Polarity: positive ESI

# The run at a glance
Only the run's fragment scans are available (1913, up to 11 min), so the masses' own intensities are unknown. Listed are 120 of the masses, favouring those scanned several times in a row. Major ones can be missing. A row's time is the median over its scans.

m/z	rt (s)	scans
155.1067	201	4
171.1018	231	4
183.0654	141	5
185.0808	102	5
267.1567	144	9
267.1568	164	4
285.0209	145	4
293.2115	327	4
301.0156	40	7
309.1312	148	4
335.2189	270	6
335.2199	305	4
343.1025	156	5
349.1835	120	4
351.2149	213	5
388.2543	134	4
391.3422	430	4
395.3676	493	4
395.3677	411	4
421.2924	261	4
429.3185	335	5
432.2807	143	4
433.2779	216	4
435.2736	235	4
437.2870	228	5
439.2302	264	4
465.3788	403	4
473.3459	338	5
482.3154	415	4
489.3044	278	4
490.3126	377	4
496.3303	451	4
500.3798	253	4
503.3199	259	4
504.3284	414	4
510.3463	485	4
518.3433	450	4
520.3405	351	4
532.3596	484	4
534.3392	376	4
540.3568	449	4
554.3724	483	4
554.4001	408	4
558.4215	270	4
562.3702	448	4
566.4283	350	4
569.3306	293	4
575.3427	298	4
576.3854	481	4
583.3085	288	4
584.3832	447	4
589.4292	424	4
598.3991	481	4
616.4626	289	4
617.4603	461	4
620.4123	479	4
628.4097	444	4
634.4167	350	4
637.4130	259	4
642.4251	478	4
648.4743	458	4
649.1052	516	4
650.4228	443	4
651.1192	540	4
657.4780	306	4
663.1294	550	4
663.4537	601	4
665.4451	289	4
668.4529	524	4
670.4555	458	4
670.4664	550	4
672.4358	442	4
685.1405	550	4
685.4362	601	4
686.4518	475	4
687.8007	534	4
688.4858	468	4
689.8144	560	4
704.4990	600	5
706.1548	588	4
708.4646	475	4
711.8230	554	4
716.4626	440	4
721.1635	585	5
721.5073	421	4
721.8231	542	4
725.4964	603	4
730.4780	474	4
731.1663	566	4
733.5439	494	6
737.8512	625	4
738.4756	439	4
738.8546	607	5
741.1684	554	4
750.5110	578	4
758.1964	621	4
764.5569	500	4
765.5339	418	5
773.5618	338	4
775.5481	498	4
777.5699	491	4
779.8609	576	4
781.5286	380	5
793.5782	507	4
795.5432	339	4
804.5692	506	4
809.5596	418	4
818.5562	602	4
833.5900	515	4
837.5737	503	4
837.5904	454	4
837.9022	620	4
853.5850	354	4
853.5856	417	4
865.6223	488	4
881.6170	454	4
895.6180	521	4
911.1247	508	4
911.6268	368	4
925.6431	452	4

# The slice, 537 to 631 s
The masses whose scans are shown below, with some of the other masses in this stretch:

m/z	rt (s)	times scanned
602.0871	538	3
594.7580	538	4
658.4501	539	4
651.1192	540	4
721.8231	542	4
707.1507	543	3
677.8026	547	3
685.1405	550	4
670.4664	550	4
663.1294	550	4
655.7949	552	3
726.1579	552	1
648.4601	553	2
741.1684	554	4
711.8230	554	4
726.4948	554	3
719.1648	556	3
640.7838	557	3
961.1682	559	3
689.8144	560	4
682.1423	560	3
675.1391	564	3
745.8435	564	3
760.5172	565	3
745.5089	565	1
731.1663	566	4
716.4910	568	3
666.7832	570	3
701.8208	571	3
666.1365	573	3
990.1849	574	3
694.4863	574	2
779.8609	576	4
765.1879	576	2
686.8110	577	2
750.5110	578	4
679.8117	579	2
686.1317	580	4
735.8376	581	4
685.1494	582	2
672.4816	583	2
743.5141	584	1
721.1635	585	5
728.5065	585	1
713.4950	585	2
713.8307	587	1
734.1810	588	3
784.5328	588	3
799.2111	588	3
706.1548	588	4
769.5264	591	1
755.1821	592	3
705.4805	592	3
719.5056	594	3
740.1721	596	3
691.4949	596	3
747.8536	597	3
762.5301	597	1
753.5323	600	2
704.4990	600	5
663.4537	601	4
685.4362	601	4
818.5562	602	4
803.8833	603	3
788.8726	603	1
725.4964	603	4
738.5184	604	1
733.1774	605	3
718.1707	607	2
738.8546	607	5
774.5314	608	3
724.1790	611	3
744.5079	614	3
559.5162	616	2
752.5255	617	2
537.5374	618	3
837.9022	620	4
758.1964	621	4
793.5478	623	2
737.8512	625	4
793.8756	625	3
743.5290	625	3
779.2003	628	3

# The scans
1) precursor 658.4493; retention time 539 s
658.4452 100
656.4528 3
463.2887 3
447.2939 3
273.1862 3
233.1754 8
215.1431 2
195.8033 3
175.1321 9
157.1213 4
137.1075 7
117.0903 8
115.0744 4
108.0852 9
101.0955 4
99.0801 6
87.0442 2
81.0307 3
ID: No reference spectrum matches. No confident formula. Small ions: 137.1075 C8H13N2+, 99.0801 C6H11O+, 87.0442 C4H7O2+.

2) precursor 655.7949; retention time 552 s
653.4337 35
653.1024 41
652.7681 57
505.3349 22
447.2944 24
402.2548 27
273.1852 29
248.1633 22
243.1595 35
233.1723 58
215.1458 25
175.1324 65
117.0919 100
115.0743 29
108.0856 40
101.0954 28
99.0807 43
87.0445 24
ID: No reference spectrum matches. No confident formula. Small ions: 99.0807 C6H11O+, 87.0445 C4H7O2+.

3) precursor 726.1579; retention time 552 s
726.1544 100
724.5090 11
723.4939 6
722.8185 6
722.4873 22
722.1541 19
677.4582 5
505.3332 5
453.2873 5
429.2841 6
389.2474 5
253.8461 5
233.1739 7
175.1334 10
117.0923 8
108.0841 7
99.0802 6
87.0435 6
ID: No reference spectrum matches. No confident formula. Small ions: 99.0802 C6H11O+, 87.0435 C4H7O2+.

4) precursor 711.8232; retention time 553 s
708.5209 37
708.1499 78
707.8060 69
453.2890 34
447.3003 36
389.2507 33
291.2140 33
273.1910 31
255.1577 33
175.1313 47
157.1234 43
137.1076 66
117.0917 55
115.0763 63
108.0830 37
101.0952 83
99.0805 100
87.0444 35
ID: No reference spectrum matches. No confident formula. Small ions: 137.1076 C8H13N2+, 99.0805 C6H11O+, 87.0444 C4H7O2+.

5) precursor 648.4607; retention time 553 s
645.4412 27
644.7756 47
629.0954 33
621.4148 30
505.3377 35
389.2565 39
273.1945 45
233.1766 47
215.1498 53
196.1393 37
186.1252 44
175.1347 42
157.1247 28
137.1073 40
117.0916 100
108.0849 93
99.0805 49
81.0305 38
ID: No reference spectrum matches. No confident formula. Small ions: 137.1073 C8H13N2+, 117.0916 C6H13O2+, 99.0805 C6H11O+.

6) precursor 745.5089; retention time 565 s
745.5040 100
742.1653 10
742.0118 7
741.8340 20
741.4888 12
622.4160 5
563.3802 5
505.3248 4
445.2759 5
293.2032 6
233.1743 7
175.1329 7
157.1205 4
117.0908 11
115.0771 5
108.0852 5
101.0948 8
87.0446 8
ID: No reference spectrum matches. No confident formula. Small ions: 117.0908 C6H13O2+, 87.0446 C4H7O2+.

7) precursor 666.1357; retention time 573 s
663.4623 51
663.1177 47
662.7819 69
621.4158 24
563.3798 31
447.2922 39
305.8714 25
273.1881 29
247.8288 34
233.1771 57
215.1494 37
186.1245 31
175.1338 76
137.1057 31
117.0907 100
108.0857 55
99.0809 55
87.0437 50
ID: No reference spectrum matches. No confident formula. Small ions: 117.0907 C6H13O2+, 99.0809 C6H11O+, 87.0437 C4H7O2+.

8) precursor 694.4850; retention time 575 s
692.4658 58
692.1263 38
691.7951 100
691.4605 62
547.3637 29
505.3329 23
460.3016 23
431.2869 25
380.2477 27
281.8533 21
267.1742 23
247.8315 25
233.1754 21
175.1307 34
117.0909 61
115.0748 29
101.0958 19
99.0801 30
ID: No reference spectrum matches. No confident formula. Small ions: 117.0909 C6H13O2+, 101.0958 C6H13O+, 99.0801 C6H11O+.

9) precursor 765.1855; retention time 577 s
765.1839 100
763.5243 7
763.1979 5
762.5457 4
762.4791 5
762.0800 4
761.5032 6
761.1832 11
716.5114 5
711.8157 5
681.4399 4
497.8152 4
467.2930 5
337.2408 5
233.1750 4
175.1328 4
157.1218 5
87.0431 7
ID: Tentative composition C32H38NaO20+. A better scan would help confirm this.

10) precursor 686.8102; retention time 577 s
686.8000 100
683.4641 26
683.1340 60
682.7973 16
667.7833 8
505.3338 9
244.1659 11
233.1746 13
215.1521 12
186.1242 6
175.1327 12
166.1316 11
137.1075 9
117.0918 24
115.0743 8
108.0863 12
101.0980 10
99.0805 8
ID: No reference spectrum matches. No confident formula. Small ions: 137.1075 C8H13N2+, 99.0805 C6H11O+.

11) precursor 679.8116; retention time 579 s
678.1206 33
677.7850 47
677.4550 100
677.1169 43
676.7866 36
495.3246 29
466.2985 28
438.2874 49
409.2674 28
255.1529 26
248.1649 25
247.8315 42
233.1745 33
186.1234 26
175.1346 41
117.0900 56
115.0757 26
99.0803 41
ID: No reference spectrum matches. No confident formula. Small ions: 115.0757 C6H11O2+, 99.0803 C6H11O+.

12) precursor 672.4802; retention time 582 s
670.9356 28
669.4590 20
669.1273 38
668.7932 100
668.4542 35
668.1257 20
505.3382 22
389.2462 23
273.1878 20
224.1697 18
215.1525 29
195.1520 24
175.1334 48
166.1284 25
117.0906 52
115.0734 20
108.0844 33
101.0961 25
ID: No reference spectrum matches. No confident formula. Small ions: 117.0906 C6H13O2+, 101.0961 C6H13O+.

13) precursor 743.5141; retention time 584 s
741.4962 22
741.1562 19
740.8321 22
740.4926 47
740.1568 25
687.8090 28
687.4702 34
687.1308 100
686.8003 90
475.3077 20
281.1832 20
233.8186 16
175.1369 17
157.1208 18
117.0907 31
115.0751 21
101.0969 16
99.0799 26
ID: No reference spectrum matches. No confident formula. Small ions: 117.0907 C6H13O2+, 115.0751 C6H11O2+.

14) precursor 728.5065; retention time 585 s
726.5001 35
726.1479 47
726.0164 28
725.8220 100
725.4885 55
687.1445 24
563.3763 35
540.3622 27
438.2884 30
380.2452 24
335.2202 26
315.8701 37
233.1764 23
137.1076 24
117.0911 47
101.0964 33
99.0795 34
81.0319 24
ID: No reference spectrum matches. No confident formula. Small ions: 137.1076 C8H13N2+, 117.0911 C6H13O2+, 101.0964 C6H13O+.

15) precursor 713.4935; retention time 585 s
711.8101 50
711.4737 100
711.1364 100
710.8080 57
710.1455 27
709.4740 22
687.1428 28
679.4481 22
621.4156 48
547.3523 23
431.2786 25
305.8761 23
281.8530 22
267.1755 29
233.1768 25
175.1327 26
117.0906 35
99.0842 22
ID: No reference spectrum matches. No confident formula.

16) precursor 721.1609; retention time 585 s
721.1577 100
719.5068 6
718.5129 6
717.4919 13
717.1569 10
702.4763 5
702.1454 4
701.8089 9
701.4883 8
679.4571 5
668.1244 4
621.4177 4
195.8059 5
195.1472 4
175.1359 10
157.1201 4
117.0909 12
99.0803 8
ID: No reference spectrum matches. No confident formula. Small ions: 117.0909 C6H13O2+, 99.0803 C6H11O+.

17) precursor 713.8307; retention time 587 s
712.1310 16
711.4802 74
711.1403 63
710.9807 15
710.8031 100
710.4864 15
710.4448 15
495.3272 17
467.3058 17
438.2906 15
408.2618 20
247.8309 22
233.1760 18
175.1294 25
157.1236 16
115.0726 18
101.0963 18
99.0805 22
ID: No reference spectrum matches. No confident formula. Small ions: 101.0963 C6H13O+, 99.0805 C6H11O+.

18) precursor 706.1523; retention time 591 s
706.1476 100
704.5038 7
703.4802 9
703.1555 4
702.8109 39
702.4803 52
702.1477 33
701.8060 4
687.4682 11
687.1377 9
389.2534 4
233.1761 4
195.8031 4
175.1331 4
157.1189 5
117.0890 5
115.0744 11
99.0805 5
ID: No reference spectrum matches. No confident formula. Small ions: 99.0805 C6H11O+.

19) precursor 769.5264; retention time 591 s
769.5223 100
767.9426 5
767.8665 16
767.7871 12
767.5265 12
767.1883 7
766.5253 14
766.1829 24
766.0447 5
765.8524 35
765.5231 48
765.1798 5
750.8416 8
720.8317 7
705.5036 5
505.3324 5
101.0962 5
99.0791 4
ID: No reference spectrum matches. No confident formula. Small ions: 101.0962 C6H13O+.

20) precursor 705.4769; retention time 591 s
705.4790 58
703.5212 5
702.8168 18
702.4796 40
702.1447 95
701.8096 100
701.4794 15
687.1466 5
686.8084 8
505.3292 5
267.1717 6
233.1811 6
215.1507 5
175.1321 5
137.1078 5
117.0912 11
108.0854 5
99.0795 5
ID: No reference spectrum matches. No confident formula. Small ions: 137.1078 C8H13N2+, 117.0912 C6H13O2+.

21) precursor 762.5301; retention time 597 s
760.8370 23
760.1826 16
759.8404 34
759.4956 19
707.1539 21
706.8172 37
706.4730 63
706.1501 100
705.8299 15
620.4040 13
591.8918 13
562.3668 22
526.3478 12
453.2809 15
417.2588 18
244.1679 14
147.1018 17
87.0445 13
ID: Tentative composition C40H77NO10P+. A better scan would help confirm this.

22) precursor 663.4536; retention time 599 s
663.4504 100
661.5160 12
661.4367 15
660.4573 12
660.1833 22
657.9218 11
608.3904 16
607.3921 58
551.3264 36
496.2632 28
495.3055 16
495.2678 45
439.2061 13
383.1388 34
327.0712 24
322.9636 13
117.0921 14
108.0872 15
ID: [M+H]+ of C42H63O4P; a weak lead is Tris(2,4-di-tert-butylphenyl)phosphate, CC(C)(C)c1ccc(OP(=O)(Oc2ccc(C(C)(C)C)cc2C(C)(C)C)Oc2ccc(C(C)(C)C)cc2C(C)(C)C)c(C(C)(C)C)c1 or something close to it.

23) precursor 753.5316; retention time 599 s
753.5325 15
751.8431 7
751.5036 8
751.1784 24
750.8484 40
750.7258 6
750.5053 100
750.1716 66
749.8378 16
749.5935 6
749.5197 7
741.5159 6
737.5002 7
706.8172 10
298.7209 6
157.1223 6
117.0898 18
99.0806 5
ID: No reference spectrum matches. No confident formula. Small ions: 157.1223 C9H17O2+, 99.0806 C6H11O+.

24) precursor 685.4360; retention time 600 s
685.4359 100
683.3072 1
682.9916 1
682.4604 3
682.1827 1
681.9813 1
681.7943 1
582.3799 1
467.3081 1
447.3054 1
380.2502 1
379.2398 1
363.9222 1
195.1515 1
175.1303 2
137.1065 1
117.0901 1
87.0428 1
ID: Comes out with scan 22, and the two masses fit one molecule, C42H63O4P, as [M+H]+ there and [M+Na]+ here. So this ion is probably C42H63NaO4P+.

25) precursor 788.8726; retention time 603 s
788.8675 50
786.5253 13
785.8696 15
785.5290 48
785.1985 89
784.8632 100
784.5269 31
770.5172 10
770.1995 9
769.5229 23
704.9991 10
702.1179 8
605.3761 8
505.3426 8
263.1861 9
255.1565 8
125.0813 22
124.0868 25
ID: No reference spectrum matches. No confident formula. Small ions: 125.0813 C5H9N4+, 124.0868 C6H10N3+.

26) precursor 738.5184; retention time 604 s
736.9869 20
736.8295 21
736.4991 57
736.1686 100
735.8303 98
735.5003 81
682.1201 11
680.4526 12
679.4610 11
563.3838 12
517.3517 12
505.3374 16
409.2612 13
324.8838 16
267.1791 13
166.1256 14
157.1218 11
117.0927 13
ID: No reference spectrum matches. No confident formula. Small ions: 157.1218 C9H17O2+.

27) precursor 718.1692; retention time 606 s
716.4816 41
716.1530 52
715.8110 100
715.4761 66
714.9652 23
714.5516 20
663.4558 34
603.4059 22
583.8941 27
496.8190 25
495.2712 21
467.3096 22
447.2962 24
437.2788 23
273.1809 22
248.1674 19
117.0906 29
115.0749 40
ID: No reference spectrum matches. No confident formula. Small ions: 117.0906 C6H13O2+.

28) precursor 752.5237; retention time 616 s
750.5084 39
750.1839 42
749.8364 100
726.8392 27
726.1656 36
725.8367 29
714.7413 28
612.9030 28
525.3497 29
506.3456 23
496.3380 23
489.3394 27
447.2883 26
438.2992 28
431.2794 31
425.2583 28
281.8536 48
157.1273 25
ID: Tentative composition C42H75NO8P+. A better scan would help confirm this. Some main peaks are unassigned, so the spectrum may be mixed.

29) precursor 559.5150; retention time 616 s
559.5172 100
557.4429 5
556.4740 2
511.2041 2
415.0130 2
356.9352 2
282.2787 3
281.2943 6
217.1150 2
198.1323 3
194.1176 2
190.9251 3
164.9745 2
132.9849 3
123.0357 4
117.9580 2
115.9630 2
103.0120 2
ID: Tentative composition C34H68N2NaO2+. Another ion of the same compound would help confirm this.

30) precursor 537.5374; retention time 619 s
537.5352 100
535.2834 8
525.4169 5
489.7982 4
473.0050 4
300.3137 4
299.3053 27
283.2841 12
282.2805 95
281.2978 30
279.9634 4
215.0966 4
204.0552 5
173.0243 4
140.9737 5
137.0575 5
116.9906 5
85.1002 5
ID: Ion formula C34H69N2O2+; adduct and structure open. A better scan would help confirm this.

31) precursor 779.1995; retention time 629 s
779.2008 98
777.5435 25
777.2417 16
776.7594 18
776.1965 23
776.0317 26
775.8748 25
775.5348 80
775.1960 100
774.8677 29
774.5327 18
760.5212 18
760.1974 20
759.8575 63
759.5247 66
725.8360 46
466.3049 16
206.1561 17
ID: Tentative composition C33H40NaO20+.

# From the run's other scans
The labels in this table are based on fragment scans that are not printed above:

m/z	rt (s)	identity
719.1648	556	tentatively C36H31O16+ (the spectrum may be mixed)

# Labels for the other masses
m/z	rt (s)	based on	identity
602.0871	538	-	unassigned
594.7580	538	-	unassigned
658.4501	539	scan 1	unassigned
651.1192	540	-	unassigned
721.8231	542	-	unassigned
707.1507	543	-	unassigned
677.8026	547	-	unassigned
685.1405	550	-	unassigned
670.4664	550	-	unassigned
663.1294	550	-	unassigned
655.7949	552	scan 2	unassigned
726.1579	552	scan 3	unassigned
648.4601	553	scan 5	unassigned
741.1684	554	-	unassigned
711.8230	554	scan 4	unassigned
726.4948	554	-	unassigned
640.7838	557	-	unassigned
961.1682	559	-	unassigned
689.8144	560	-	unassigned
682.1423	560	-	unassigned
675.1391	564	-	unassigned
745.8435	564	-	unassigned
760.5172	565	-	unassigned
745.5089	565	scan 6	unassigned
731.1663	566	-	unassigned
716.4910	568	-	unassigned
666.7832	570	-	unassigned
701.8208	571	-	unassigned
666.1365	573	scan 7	unassigned
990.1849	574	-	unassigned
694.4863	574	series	likely a PEG-type polymer or detergent, in a series with steps of C2H4O
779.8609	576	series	likely a PEG-type polymer or detergent, in a series with steps of C2H4O
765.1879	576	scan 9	tentatively C32H38NaO20+, in a PEG-type series, so probably a contaminant
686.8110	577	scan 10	unassigned
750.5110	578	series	likely a PEG-type polymer or detergent, in a series with steps of C2H4O
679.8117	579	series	likely a PEG-type polymer or detergent, in a series with steps of C2H4O
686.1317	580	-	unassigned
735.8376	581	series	likely a PEG-type polymer or detergent, in a series with steps of C2H4O
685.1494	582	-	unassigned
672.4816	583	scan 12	unassigned
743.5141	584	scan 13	unassigned
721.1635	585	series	likely a PEG-type polymer or detergent, in a series with steps of C2H4O
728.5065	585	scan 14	unassigned
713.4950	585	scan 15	unassigned
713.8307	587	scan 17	unassigned
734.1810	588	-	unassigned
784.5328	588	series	likely a PEG-type polymer or detergent, in a series with steps of C2H4O
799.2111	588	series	likely a PEG-type polymer or detergent, in a series with steps of C2H4O
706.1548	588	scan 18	unassigned
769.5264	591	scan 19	unassigned
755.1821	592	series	likely a PEG-type polymer or detergent, in a series with steps of C2H4O
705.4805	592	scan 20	unassigned
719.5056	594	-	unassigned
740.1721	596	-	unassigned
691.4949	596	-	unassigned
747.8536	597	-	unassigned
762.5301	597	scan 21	tentatively C40H77NO10P+
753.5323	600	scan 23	unassigned
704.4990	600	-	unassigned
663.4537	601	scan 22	tentatively Tris(2,4-di-tert-butylphenyl)phosphate or an isomer, C42H63O4P [M+H]+, usually a lab contaminant
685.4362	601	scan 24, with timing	probably [M+Na]+ of the molecule that gives 663.4537 (tentatively Tris(2,4-di-tert-butylphenyl)phosphate or an isomer), usually a lab contaminant
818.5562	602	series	likely a PEG-type polymer or detergent, in a series with steps of C2H4O
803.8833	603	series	likely a PEG-type polymer or detergent, in a series with steps of C2H4O
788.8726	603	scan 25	unassigned
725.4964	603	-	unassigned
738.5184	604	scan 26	unassigned
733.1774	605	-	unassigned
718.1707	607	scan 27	unassigned
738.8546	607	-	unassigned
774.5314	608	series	likely a PEG-type polymer or detergent, in a series with steps of C2H4O
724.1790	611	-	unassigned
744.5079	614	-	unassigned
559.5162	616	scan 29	tentatively C34H68N2NaO2+
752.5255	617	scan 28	tentatively C42H75NO8P+ (the spectrum may be mixed)
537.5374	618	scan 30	probably C34H69N2O2+
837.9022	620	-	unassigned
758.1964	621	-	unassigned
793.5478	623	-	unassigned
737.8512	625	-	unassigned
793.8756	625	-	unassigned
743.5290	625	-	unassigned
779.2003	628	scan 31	tentatively C33H40NaO20+

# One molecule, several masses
- At 601 s, 2 masses probably come from one molecule, tentatively Tris(2,4-di-tert-butylphenyl)phosphate or an isomer (C42H63O4P), usually a lab contaminant: 663.4537 [M+H]+ and 685.4362 [M+Na]+.